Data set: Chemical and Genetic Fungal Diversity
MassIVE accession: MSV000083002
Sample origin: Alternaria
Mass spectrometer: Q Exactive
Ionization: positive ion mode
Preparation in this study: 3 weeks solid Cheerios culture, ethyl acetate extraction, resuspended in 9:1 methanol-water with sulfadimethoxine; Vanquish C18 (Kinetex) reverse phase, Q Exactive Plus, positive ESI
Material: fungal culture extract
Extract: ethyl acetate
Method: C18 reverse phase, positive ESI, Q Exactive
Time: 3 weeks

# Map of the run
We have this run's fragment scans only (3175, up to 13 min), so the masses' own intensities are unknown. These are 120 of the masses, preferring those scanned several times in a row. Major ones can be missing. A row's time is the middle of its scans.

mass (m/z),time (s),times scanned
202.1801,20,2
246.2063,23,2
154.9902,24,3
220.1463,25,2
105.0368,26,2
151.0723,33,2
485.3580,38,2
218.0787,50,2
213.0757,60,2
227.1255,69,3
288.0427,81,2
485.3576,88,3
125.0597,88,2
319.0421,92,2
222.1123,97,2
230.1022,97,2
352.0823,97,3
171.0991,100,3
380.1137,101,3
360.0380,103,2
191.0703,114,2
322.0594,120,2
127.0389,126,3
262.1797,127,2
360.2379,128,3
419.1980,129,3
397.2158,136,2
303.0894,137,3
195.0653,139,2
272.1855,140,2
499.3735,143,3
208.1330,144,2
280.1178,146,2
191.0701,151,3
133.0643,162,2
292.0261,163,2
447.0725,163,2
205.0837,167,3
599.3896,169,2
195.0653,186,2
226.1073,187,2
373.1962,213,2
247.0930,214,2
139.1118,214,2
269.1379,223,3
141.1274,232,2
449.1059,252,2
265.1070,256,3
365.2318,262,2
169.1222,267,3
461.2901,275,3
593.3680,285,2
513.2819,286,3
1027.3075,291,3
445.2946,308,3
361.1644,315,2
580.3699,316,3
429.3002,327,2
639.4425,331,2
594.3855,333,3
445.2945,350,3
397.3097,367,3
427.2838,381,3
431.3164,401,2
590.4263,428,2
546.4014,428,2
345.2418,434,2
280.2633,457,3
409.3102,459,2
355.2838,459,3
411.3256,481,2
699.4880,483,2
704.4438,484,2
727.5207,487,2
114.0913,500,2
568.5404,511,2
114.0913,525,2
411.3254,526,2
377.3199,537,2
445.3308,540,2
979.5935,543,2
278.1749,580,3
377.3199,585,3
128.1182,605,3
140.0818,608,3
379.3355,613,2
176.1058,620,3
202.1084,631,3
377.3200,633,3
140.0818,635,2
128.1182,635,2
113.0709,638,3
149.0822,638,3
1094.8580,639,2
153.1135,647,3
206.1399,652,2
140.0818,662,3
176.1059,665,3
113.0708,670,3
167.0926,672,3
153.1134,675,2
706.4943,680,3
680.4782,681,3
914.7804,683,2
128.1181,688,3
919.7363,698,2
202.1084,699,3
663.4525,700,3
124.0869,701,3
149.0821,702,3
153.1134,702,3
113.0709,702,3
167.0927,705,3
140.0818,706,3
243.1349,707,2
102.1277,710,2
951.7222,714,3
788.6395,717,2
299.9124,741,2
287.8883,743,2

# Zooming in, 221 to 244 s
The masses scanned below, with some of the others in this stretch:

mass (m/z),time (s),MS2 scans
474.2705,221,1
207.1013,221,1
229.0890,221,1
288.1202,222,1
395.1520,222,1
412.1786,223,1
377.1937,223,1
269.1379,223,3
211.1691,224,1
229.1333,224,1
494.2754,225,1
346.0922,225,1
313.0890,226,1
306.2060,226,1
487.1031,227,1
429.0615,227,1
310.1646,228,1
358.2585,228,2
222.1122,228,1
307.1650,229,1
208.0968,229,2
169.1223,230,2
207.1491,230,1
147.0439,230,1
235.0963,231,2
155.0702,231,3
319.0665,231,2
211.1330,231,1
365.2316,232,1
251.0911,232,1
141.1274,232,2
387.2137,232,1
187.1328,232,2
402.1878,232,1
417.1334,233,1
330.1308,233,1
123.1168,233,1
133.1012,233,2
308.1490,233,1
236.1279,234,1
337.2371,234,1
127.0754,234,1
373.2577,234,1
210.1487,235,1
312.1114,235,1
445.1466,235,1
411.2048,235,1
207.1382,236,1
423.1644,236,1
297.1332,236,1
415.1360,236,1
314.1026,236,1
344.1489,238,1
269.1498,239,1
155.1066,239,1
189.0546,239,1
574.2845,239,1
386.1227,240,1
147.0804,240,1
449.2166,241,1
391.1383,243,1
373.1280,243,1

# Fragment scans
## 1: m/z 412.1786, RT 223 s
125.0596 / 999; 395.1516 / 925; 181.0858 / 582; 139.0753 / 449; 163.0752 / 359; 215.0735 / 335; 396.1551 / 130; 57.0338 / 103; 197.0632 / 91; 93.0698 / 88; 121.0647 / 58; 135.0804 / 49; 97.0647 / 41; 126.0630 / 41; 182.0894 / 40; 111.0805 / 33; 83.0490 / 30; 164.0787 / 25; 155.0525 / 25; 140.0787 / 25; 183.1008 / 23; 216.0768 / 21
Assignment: Likely formula C20H26O6S ([M+NH4]+, ion C20H30NO6S+). (p = 0.86).
Peak formulas, by exact mass:
  395.1516 C20H27O6S+ (loss of NH3)
  215.0735 C10H15O3S+
  197.0632 C10H13O2S+
  181.0858 C10H13O3+
  163.0752 C10H11O2+
  139.0753 C8H11O2+
  135.0804 C9H11O+
  125.0596 C7H9O2+
  121.0647 C8H9O+
  97.0647 C6H9O+
  93.0698 C7H9+
  57.0338 C3H5O+

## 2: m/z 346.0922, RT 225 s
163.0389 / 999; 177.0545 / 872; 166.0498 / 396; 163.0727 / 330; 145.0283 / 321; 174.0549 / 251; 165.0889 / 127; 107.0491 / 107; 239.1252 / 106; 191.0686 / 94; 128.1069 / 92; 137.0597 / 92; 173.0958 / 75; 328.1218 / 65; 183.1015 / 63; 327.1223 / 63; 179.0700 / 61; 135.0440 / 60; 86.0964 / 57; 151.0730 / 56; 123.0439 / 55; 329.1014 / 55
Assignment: Likely formula C17H15NO7 ([M+H]+, ion C17H16NO7+). (p = 0.71).
Peak formulas, by exact mass:
  179.0700 C10H11O3+
  177.0545 C10H9O3+
  174.0549 C10H8NO2+
  173.0958 C12H13O+
  166.0498 C8H8NO3+
  163.0389 C9H7O3+
  145.0283 C9H5O2+
  137.0597 C8H9O2+
  135.0440 C8H7O2+
  123.0439 C7H7O2+
  107.0491 C7H7O+

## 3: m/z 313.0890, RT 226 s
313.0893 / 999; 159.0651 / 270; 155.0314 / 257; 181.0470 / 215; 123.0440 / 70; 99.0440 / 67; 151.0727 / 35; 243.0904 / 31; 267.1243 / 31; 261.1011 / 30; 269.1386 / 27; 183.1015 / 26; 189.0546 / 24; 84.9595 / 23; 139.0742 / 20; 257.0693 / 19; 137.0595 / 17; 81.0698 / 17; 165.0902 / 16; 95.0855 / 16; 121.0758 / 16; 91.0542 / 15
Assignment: Likely formula C12H18O8 ([M+Na]+, ion C12H18NaO8+). (p = 0.96).
Peak formulas, by exact mass:
  313.0893 C12H18NaO8+ (precursor)
  189.0546 C11H9O3+
  183.1015 C10H15O3+
  181.0470 C7H10NaO4+
  165.0902 C10H13O2+
  159.0651 C7H11O4+
  155.0314 C5H8NaO4+
  151.0727 C7H12NaO2+
  137.0595 C8H9O2+
  123.0440 C7H7O2+
  99.0440 C5H7O2+
  95.0855 C7H11+
  91.0542 C7H7+
  81.0698 C6H9+

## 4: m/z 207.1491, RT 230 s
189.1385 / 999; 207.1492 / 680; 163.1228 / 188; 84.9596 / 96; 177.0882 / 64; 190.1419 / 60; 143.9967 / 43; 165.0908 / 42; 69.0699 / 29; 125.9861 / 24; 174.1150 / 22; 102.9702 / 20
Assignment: Likely formula C12H18N2O ([M+H]+, ion C12H19N2O+). (p = 0.75).
Peak formulas, by exact mass:
  207.1492 C12H19N2O+ (precursor)
  189.1385 C12H17N2+ (loss of H2O)
  163.1228 C10H15N2+ (loss of C2H4O)

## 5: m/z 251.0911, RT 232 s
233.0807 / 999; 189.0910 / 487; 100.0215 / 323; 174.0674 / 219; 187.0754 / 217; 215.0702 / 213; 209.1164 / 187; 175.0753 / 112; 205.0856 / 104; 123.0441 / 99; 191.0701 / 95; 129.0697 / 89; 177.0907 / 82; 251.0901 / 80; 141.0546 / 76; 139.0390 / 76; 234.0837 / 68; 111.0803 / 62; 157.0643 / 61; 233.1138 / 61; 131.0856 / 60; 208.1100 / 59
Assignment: [M+H]+ of C13H14O5; best candidate, uncertain: Citrinin, CC1=C2C(=COC(C)C2C)C(O)=C(C(=O)O)C1=O. (p = 0.55).
Candidates for C13H14O5 [M+H]+, with the chance of each:
  Citrinin, CC1=C2C(=COC(C)C2C)C(O)=C(C(=O)O)C1=O: 55%
  COc1cc(C2OCC3C(=O)OCC32)ccc1O: 15%
  COc1ccc(C2OCC3C(=O)OCC32)cc1O: 6%
  not listed: 24%
Peak formulas, by exact mass:
  251.0901 C13H15O5+ (precursor)
  233.0807 C13H13O4+ (loss of H2O)
  215.0702 C13H11O3+ (loss of 2 H2O)
  205.0856 C12H13O3+ (loss of CH2O2)
  191.0701 C11H11O3+ (loss of C2H4O2)
  189.0910 C12H13O2+ (loss of CH2O3)
  187.0754 C12H11O2+ (loss of CH2O2 + H2O)
  177.0907 C11H13O2+ (loss of C2H2O3)
  175.0753 C11H11O2+ (loss of C2H4O3)
  174.0674 C11H10O2+•
  157.0643 C11H9O+ (loss of C2H6O4)
  141.0546 C7H9O3+
  139.0390 C7H7O3+
  131.0856 C10H11+
  129.0697 C10H9+
  123.0441 C7H7O2+
  111.0803 C7H11O+

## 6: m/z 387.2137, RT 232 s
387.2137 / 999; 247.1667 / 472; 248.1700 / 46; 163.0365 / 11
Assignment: Likely formula C21H32O5 ([M+Na]+, ion C21H32NaO5+). (p = 0.98).
Candidates for C21H32O5 [M+Na]+, with the chance of each:
  Talarolutin B, CC1CC(=O)C2=C(O1)OC1(C)CCC3C(C)(C)C(O)CC(O)C3(C)C1C2: 22%
  Tricycloalternarene 6a, CC(CCC(O)C(C)(C)O)C1=CCC2(C)OC3=C(CC12)C(=O)CCC3O: 11%
  Tricycloalternarene E, CC(CO)CCCC(C)C1=CCC2(C)OC3=C(CC12O)C(=O)C(O)CC3: 11%
  Tricycloalternarene 6b, CC(CCC(O)C(C)(C)O)C1=CCC2(C)OC3=C(CC12)C(=O)C(O)CC3: 8%
  not listed: 48%
Peak formulas, by exact mass:
  387.2137 C21H32NaO5+ (precursor)
  247.1667 C14H24NaO2+

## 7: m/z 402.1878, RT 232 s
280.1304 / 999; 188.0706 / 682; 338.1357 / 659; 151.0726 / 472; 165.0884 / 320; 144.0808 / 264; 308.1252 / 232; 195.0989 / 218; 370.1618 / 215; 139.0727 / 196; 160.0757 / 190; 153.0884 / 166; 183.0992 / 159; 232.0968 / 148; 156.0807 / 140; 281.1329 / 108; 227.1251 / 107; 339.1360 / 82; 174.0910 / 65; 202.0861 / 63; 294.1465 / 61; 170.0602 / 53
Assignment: Mass differences fit CH4O to 370.1618. By mass alone: 156.0807 C11H10N+, 144.0808 C10H10N+.

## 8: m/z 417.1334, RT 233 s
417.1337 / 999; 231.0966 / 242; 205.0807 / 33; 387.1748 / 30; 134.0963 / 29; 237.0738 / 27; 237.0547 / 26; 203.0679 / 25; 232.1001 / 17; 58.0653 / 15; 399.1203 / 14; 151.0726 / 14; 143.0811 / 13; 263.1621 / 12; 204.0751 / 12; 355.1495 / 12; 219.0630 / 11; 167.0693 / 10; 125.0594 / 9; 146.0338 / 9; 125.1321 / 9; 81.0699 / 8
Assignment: Ion formula probably C20H26NaO6S+. Another ion of the same compound would help confirm this.

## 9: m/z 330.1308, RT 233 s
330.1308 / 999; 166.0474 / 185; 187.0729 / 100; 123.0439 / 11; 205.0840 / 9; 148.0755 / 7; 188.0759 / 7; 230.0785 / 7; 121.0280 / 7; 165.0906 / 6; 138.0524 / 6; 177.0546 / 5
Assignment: Likely formula C16H21NO5 ([M+Na]+, ion C16H21NNaO5+). (p = 0.97).
Peak formulas, by exact mass:
  330.1308 C16H21NNaO5+ (precursor)
  205.0840 C10H14NaO3+
  187.0729 C10H12NaO2+
  166.0474 C6H9NNaO3+
  123.0439 C7H7O2+

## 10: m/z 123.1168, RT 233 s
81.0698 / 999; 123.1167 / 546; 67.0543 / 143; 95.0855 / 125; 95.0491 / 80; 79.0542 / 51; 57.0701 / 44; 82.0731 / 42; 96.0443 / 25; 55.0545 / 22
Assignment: Composition C9H15+; not identified further. (p = 1.00).
Peak formulas, by exact mass:
  123.1167 C9H15+ (precursor)
  95.0855 C7H11+ (loss of C2H4)
  81.0698 C6H9+ (loss of C3H6)
  79.0542 C6H7+ (loss of C3H8)
  67.0543 C5H7+ (loss of C4H8)
  57.0701 C4H9+ (loss of C5H6)

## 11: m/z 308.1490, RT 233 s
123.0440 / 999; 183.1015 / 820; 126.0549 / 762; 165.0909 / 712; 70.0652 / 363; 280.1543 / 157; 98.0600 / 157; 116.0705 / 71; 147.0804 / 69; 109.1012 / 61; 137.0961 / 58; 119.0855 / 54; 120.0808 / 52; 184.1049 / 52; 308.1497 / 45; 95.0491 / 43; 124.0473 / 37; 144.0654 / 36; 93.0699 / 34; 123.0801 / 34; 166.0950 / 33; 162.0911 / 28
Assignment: Appears at about the same time as scan 9, and together they fit one molecule, C16H21NO5, as [M+Na]+ there and [M+H]+ here. That would make the ion C16H22NO5+.
Peak formulas, by exact mass:
  308.1497 C16H22NO5+ (precursor)
  280.1543 C15H22NO4+ (loss of CO)
  183.1015 C10H15O3+
  165.0909 C10H13O2+
  147.0804 C10H11O+
  137.0961 C9H13O+
  126.0549 C6H8NO2+
  123.0440 C7H7O2+
  120.0808 C8H10N+
  119.0855 C9H11+
  116.0705 C5H10NO2+
  109.1012 C8H13+
  98.0600 C5H8NO+
  95.0491 C6H7O+
  70.0652 C4H8N+

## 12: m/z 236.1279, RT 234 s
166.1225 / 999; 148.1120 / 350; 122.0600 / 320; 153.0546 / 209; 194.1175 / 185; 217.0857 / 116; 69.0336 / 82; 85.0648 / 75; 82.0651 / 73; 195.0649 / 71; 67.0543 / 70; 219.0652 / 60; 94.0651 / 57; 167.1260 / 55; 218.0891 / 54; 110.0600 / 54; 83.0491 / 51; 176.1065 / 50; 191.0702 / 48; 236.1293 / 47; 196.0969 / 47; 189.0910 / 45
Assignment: Composition C13H18NO3+; not identified further. (p = 0.98).
Peak formulas, by exact mass:
  236.1293 C13H18NO3+ (precursor)
  196.0969 C10H14NO3+ (loss of C3H4)
  194.1175 C11H16NO2+ (loss of C2H2O)
  191.0702 C11H11O3+ (loss of C2H7N)
  189.0910 C12H13O2+ (loss of CH5NO)
  176.1065 C11H14NO+ (loss of C2H4O2)
  166.1225 C10H16NO+ (loss of C3H2O2)
  153.0546 C8H9O3+ (loss of C5H9N)
  148.1120 C10H14N+ (loss of C3H4O3)
  122.0600 C7H8NO+
  110.0600 C6H8NO+
  94.0651 C6H8N+
  85.0648 C5H9O+
  83.0491 C5H7O+
  82.0651 C5H8N+
  69.0336 C4H5O+
  67.0543 C5H7+

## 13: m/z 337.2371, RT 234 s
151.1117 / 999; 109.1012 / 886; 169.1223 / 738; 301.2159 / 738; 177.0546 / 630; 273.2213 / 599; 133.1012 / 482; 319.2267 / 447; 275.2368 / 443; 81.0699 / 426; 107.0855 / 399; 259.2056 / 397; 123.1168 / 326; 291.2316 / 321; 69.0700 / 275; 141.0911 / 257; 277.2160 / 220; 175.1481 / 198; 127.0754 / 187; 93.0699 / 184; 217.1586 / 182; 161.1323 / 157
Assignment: Composition C20H33O4+; not identified further. (p = 1.00).
Peak formulas, by exact mass:
  319.2267 C20H31O3+ (loss of H2O)
  301.2159 C20H29O2+ (loss of 2 H2O)
  291.2316 C19H31O2+ (loss of CH2O2)
  277.2160 C18H29O2+ (loss of C2H4O2)
  275.2368 C19H31O+ (loss of CH2O3)
  273.2213 C19H29O+ (loss of CH2O2 + H2O)
  259.2056 C18H27O+ (loss of C2H6O3)
  217.1586 C15H21O+
  177.0546 C10H9O3+
  175.1481 C13H19+
  169.1223 C10H17O2+
  161.1323 C12H17+
  151.1117 C10H15O+
  141.0911 C8H13O2+
  133.1012 C10H13+
  127.0754 C7H11O2+
  123.1168 C9H15+
  109.1012 C8H13+
  107.0855 C8H11+
  93.0699 C7H9+
  81.0699 C6H9+
  69.0700 C5H9+

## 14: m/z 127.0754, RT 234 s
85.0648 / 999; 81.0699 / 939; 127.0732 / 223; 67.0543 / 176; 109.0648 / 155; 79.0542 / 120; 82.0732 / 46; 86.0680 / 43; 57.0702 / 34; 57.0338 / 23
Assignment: Composition C7H11O2+; not identified further. (p = 1.00).
Peak formulas, by exact mass:
  109.0648 C7H9O+ (loss of H2O)
  85.0648 C5H9O+ (loss of C2H2O)
  81.0699 C6H9+ (loss of CH2O2)
  79.0542 C6H7+ (loss of CH4O2)
  67.0543 C5H7+ (loss of C2H4O2)

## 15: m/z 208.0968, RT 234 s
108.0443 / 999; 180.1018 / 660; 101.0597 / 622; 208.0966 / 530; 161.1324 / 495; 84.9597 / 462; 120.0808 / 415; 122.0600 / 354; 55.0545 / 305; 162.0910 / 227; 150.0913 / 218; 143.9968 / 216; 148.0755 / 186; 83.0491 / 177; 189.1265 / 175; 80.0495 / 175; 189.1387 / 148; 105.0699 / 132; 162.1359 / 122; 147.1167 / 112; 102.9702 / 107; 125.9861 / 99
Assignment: Composition C11H14NO3+; not identified further. (p = 0.99).
Candidates, with the chance of each:
  5-[2-formyl-5-(hydroxymethyl)pyrrol-1-yl]pentanoic acid, O=Cc1ccc(CO)n1CCCCC(=O)O as [M+H-H2O]+ (in silico): 6%
  CC(C)C1C(=O)OCc2ccc(C=O)n21 as [M+H]+: 6%
  CC(CC(=O)O)Cn1c(C=O)ccc1CO as [M+H-H2O]+ (in silico): 3%
  not listed: 85%
Peak formulas, by exact mass:
  208.0966 C11H14NO3+ (precursor)
  180.1018 C10H14NO2+ (loss of CO)
  162.0910 C10H12NO+ (loss of CH2O2)
  150.0913 C9H12NO+ (loss of C2H2O2)
  148.0755 C9H10NO+ (loss of C2H4O2)
  122.0600 C7H8NO+ (loss of C4H6O2)
  120.0808 C8H10N+ (loss of C3H4O3)
  108.0443 C6H6NO+
  105.0699 C8H9+
  101.0597 C5H9O2+
  83.0491 C5H7O+
  80.0495 C5H6N+
  55.0545 C4H7+

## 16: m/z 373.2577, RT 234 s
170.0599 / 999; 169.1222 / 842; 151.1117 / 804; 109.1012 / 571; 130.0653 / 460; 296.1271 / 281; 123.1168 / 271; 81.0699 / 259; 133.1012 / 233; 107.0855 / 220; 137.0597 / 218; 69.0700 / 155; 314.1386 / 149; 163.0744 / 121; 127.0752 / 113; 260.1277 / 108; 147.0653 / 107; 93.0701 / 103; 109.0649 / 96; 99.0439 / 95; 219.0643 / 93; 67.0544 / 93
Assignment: Ion formula probably C20H37O6+. (p = 0.76).
Peak formulas, by exact mass:
  169.1222 C10H17O2+
  163.0744 C10H11O2+
  151.1117 C10H15O+
  147.0653 C6H11O4+
  137.0597 C8H9O2+
  133.1012 C10H13+
  127.0752 C7H11O2+
  123.1168 C9H15+
  109.1012 C8H13+
  109.0649 C7H9O+
  107.0855 C8H11+
  99.0439 C5H7O2+
  93.0701 C7H9+
  81.0699 C6H9+
  69.0700 C5H9+
  67.0544 C5H7+

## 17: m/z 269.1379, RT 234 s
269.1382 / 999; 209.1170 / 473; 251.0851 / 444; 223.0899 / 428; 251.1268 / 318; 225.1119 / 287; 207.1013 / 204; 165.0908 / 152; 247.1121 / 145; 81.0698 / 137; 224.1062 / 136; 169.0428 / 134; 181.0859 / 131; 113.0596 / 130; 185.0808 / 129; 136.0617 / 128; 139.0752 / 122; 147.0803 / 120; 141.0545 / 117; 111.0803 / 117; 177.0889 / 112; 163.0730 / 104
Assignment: Likely formula C14H20O5 ([M+H]+, ion C14H21O5+). (p = 0.93).
Candidates for C14H20O5 [M+H]+, with the chance of each:
  COc1cc(C(C)=CC(C)(O)C(C)O)oc(=O)c1C: 11%
  COc1cc(C(C)(O)C=C(C)C(C)O)oc(=O)c1C: 4%
  not listed: 85%
Peak formulas, by exact mass:
  269.1382 C14H21O5+ (precursor)
  251.1268 C14H19O4+ (loss of H2O)
  225.1119 C12H17O4+ (loss of C2H4O)
  209.1170 C12H17O3+ (loss of C2H4O2)
  207.1013 C12H15O3+ (loss of C2H6O2)
  185.0808 C9H13O4+ (loss of C5H8O)
  181.0859 C10H13O3+ (loss of C4H8O2)
  165.0908 C10H13O2+
  147.0803 C10H11O+
  141.0545 C7H9O3+
  139.0752 C8H11O2+
  113.0596 C6H9O2+
  111.0803 C7H11O+
  81.0698 C6H9+

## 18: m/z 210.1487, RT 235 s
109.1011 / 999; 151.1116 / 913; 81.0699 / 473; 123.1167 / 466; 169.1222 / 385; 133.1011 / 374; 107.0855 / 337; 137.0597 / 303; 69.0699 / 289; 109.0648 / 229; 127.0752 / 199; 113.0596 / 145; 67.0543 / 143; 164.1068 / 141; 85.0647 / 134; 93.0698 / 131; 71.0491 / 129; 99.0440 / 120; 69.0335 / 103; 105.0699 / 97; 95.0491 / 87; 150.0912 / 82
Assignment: Ion formula probably C12H20NO2+. (p = 0.69).
Peak formulas, by exact mass:
  169.1222 C10H17O2+ (loss of C2H3N)
  164.1068 C10H14NO+ (loss of C2H6O)
  151.1116 C10H15O+ (loss of C2H5NO)
  150.0912 C9H12NO+ (loss of C3H8O)
  137.0597 C8H9O2+ (loss of C4H11N)
  133.1011 C10H13+ (loss of C2H7NO2)
  127.0752 C7H11O2+ (loss of C5H9N)
  123.1167 C9H15+ (loss of C3H5NO2)
  113.0596 C6H9O2+ (loss of C6H11N)
  109.1011 C8H13+
  109.0648 C7H9O+
  107.0855 C8H11+
  105.0699 C8H9+
  99.0440 C5H7O2+
  95.0491 C6H7O+
  93.0698 C7H9+
  85.0647 C5H9O+
  81.0699 C6H9+
  71.0491 C4H7O+
  69.0699 C5H9+
  69.0335 C4H5O+
  67.0543 C5H7+

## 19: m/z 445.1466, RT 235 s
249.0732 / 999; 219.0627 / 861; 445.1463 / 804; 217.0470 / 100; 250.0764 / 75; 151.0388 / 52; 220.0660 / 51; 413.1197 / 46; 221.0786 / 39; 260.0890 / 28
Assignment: Likely formula C21H26O9 ([M+Na]+, ion C21H26NaO9+). (p = 0.99).
Peak formulas, by exact mass:
  445.1463 C21H26NaO9+ (precursor)
  413.1197 C20H22NaO8+ (loss of CH4O)
  249.0732 C11H14NaO5+
  219.0627 C10H12NaO4+
  217.0470 C10H10NaO4+
  151.0388 C8H7O3+

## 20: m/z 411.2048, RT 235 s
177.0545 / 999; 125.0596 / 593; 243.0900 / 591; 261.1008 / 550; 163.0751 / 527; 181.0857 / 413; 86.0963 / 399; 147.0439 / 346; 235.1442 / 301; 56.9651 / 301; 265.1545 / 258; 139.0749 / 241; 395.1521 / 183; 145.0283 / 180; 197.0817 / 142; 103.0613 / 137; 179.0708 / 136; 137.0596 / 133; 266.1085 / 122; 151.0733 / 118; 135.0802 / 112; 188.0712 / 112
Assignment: By mass alone: 137.0596 C8H9O2+, 135.0802 C9H11O+, 125.0596 C7H9O2+, 86.0963 C5H12N+.

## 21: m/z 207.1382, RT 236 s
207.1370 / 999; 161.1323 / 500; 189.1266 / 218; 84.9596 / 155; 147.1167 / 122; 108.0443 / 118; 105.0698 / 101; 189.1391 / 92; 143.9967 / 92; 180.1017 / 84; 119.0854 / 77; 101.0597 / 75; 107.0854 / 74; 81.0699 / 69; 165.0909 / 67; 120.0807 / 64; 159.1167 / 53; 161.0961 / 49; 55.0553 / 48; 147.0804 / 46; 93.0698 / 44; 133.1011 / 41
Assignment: Mass differences fit H2O to 189.1266, C3H6 to 165.0909, CH2O2 to 161.1323, C2H4O2 to 147.1167. By mass alone: 161.1323 C12H17+, 159.1167 C12H15+, 147.1167 C11H15+, 133.1011 C10H13+, 119.0854 C9H11+, 107.0854 C8H11+, 105.0698 C8H9+, 101.0597 C5H9O2+, 93.0698 C7H9+, 81.0699 C6H9+.

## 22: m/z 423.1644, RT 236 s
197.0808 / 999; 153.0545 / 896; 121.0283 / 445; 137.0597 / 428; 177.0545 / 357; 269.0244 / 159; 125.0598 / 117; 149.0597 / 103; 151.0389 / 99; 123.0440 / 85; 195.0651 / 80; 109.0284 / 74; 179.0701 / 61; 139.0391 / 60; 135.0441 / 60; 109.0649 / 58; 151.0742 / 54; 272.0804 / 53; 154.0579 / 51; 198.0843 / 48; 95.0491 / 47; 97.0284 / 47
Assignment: Appears at about the same time as scan 19, and together they fit one molecule, C21H26O9, as [M+Na]+ there and [M+H]+ here. The ion is then C21H27O9+.
Peak formulas, by exact mass:
  197.0808 C10H13O4+
  195.0651 C10H11O4+
  179.0701 C10H11O3+
  177.0545 C10H9O3+
  153.0545 C8H9O3+
  151.0389 C8H7O3+
  149.0597 C9H9O2+
  139.0391 C7H7O3+
  137.0597 C8H9O2+
  135.0441 C8H7O2+
  125.0598 C7H9O2+
  123.0440 C7H7O2+
  121.0283 C7H5O2+
  109.0649 C7H9O+
  109.0284 C6H5O2+
  97.0284 C5H5O2+
  95.0491 C6H7O+

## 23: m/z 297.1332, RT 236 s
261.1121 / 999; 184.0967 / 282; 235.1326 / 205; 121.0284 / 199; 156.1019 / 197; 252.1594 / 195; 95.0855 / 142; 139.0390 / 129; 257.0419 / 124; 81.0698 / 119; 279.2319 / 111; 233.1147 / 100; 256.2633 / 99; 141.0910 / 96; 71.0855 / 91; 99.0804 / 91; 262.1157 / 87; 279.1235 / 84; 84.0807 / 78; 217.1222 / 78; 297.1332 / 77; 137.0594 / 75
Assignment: Likely formula C15H20O6 ([M+H]+, ion C15H21O6+). (p = 0.94).
Peak formulas, by exact mass:
  297.1332 C15H21O6+ (precursor)
  279.1235 C15H19O5+ (loss of H2O)
  261.1121 C15H17O4+ (loss of 2 H2O)
  235.1326 C14H19O3+ (loss of CH2O3)
  217.1222 C14H17O2+ (loss of CH4O4)
  141.0910 C8H13O2+
  139.0390 C7H7O3+
  137.0594 C8H9O2+
  121.0284 C7H5O2+
  99.0804 C6H11O+
  95.0855 C7H11+
  81.0698 C6H9+
  71.0855 C5H11+

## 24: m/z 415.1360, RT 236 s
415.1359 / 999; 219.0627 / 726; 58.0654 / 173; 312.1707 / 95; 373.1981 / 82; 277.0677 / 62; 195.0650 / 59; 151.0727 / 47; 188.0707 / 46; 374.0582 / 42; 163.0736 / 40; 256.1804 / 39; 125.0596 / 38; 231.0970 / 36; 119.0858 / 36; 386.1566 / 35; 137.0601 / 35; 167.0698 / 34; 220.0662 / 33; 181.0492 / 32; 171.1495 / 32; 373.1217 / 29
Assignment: Composition C20H24NaO8+; not identified further. (p = 0.93).
Peak formulas, by exact mass:
  415.1359 C20H24NaO8+ (precursor)
  277.0677 C12H14NaO6+
  219.0627 C10H12NaO4+
  195.0650 C10H11O4+
  181.0492 C9H9O4+
  167.0698 C9H11O3+
  163.0736 C8H12NaO2+
  151.0727 C7H12NaO2+
  137.0601 C8H9O2+
  125.0596 C7H9O2+
  119.0858 C9H11+

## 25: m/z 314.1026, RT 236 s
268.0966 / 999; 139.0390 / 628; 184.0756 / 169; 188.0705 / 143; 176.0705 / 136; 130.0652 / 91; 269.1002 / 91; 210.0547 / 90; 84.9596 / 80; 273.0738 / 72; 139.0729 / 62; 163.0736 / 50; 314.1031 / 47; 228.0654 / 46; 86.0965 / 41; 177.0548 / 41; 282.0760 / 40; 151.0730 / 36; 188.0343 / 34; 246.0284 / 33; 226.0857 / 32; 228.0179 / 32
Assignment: Likely formula C17H15NO5 ([M+H]+, ion C17H16NO5+). (p = 0.95).
Peak formulas, by exact mass:
  314.1031 C17H16NO5+ (precursor)
  268.0966 C16H14NO3+ (loss of CH2O2)
  228.0654 C13H10NO3+ (loss of C4H6O2)
  210.0547 C13H8NO2+
  188.0705 C11H10NO2+
  184.0756 C12H10NO+
  177.0548 C10H9O3+
  176.0705 C10H10NO2+
  139.0390 C7H7O3+
  130.0652 C9H8N+

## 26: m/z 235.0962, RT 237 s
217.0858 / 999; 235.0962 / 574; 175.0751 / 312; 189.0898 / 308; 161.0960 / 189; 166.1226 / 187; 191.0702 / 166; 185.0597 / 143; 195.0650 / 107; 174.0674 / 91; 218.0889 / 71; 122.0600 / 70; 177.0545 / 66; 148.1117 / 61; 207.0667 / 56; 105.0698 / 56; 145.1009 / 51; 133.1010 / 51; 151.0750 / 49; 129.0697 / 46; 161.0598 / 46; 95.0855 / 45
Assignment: Likely formula C13H14O4 ([M+H]+, ion C13H15O4+). (p = 0.82).
Peak formulas, by exact mass:
  235.0962 C13H15O4+ (precursor)
  217.0858 C13H13O3+ (loss of H2O)
  195.0650 C10H11O4+ (loss of C3H4)
  191.0702 C11H11O3+ (loss of C2H4O)
  185.0597 C12H9O2+
  177.0545 C10H9O3+ (loss of C3H6O)
  175.0751 C11H11O2+ (loss of C2H4O2)
  161.0960 C11H13O+ (loss of C2H2O3)
  161.0598 C10H9O2+ (loss of C3H6O2)
  151.0750 C9H11O2+ (loss of C4H4O2)
  145.1009 C11H13+ (loss of C2H2O4)
  133.1010 C10H13+
  129.0697 C10H9+
  105.0698 C8H9+
  95.0855 C7H11+

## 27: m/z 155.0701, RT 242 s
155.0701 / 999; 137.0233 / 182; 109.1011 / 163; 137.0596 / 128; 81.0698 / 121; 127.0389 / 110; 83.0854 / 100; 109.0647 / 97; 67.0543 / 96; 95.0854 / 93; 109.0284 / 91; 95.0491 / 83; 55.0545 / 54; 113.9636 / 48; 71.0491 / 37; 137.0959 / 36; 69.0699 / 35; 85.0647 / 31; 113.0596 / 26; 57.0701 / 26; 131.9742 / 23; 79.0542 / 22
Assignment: Composition C8H11O3+; not identified further. (p = 0.99).
Peak formulas, by exact mass:
  155.0701 C8H11O3+ (precursor)
  137.0596 C8H9O2+ (loss of H2O)
  127.0389 C6H7O3+ (loss of C2H4)
  113.0596 C6H9O2+ (loss of C2H2O)
  109.0647 C7H9O+ (loss of CH2O2)
  109.0284 C6H5O2+ (loss of C2H6O)
  95.0491 C6H7O+ (loss of C2H4O2)
  85.0647 C5H9O+ (loss of C3H2O2)
  83.0854 C6H11+ (loss of C2O3)
  81.0698 C6H9+ (loss of C2H2O3)
  79.0542 C6H7+ (loss of C2H4O3)
  71.0491 C4H7O+ (loss of C4H4O2)
  69.0699 C5H9+ (loss of C3H2O3)
  67.0543 C5H7+ (loss of C3H4O3)
  57.0701 C4H9+ (loss of C4H2O3)
  55.0545 C4H7+

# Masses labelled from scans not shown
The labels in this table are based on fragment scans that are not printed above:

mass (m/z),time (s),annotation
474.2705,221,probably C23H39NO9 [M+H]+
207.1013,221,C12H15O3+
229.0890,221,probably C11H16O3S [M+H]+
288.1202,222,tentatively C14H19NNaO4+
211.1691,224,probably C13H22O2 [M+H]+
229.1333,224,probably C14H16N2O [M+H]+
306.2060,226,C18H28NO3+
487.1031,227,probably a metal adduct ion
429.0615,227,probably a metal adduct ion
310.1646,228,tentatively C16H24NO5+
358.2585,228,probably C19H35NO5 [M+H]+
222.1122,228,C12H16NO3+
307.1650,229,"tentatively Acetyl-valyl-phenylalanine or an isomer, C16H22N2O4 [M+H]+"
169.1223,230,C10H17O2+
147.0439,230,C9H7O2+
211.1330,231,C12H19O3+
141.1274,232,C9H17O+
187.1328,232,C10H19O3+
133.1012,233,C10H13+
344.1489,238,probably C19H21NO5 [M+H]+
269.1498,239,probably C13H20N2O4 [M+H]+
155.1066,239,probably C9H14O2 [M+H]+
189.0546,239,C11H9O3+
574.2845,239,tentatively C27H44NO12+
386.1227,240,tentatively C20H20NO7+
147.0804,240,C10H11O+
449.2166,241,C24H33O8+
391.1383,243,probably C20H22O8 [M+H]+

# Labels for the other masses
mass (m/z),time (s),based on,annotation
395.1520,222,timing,probably [M+H]+ of the molecule that gives 412.1786 (C20H26O6S)
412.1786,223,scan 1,probably C20H26O6S [M+NH4]+
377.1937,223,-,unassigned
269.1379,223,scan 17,probably C14H20O5 [M+H]+
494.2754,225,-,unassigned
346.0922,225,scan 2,probably C17H15NO7 [M+H]+
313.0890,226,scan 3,probably C12H18O8 [M+Na]+
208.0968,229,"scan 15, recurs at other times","C11H14NO3+ (perhaps background, or a peak's tail)"
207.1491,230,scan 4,probably C12H18N2O [M+H]+
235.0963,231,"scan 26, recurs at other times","probably C13H14O4 [M+H]+ (perhaps background, or a peak's tail)"
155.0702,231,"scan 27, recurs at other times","C8H11O3+ (perhaps background, or a peak's tail)"
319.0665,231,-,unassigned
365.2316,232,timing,probably [M+H]+ of the molecule that gives 387.2137 (C21H32O5)
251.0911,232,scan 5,"tentatively Citrinin, C13H14O5 [M+H]+"
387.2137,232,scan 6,probably C21H32O5 [M+Na]+
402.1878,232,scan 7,unassigned
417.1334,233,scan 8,tentatively C20H26NaO6S+
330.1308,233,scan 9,probably C16H21NO5 [M+Na]+
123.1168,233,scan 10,C9H15+
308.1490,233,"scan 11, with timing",probably [M+H]+ of the molecule that gives 330.1308 (C16H21NO5)
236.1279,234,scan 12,C13H18NO3+
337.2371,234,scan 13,C20H33O4+
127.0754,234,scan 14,C7H11O2+
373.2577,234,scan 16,tentatively C20H37O6+
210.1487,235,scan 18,tentatively C12H20NO2+
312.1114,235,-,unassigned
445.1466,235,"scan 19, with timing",probably [M+Na]+ of the molecule that gives 423.1644 (C21H26O9)
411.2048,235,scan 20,unassigned
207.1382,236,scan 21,unassigned
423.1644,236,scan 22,probably C21H26O9 [M+H]+
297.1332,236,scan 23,probably C15H20O6 [M+H]+
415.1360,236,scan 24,C20H24NaO8+
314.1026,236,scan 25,probably C17H15NO5 [M+H]+
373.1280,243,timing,probably [M+H-H2O]+ of the molecule that gives 391.1383 (C20H22O8)

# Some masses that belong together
- At 223 s, 2 masses probably come from one molecule, C20H26O6S: 412.1786 [M+NH4]+ and 395.1520 [M+H]+.
- At 232 s, 2 masses probably come from one molecule, C21H32O5: 387.2137 [M+Na]+ and 365.2316 [M+H]+.
- At 233 s, 2 masses probably come from one molecule, C16H21NO5: 330.1308 [M+Na]+ and 308.1490 [M+H]+.
- At 236 s, 2 masses probably come from one molecule, C21H26O9: 423.1644 [M+H]+ and 445.1466 [M+Na]+.
- At 243 s, 2 masses probably come from one molecule, C20H22O8: 391.1383 [M+H]+ and 373.1280 [M+H-H2O]+.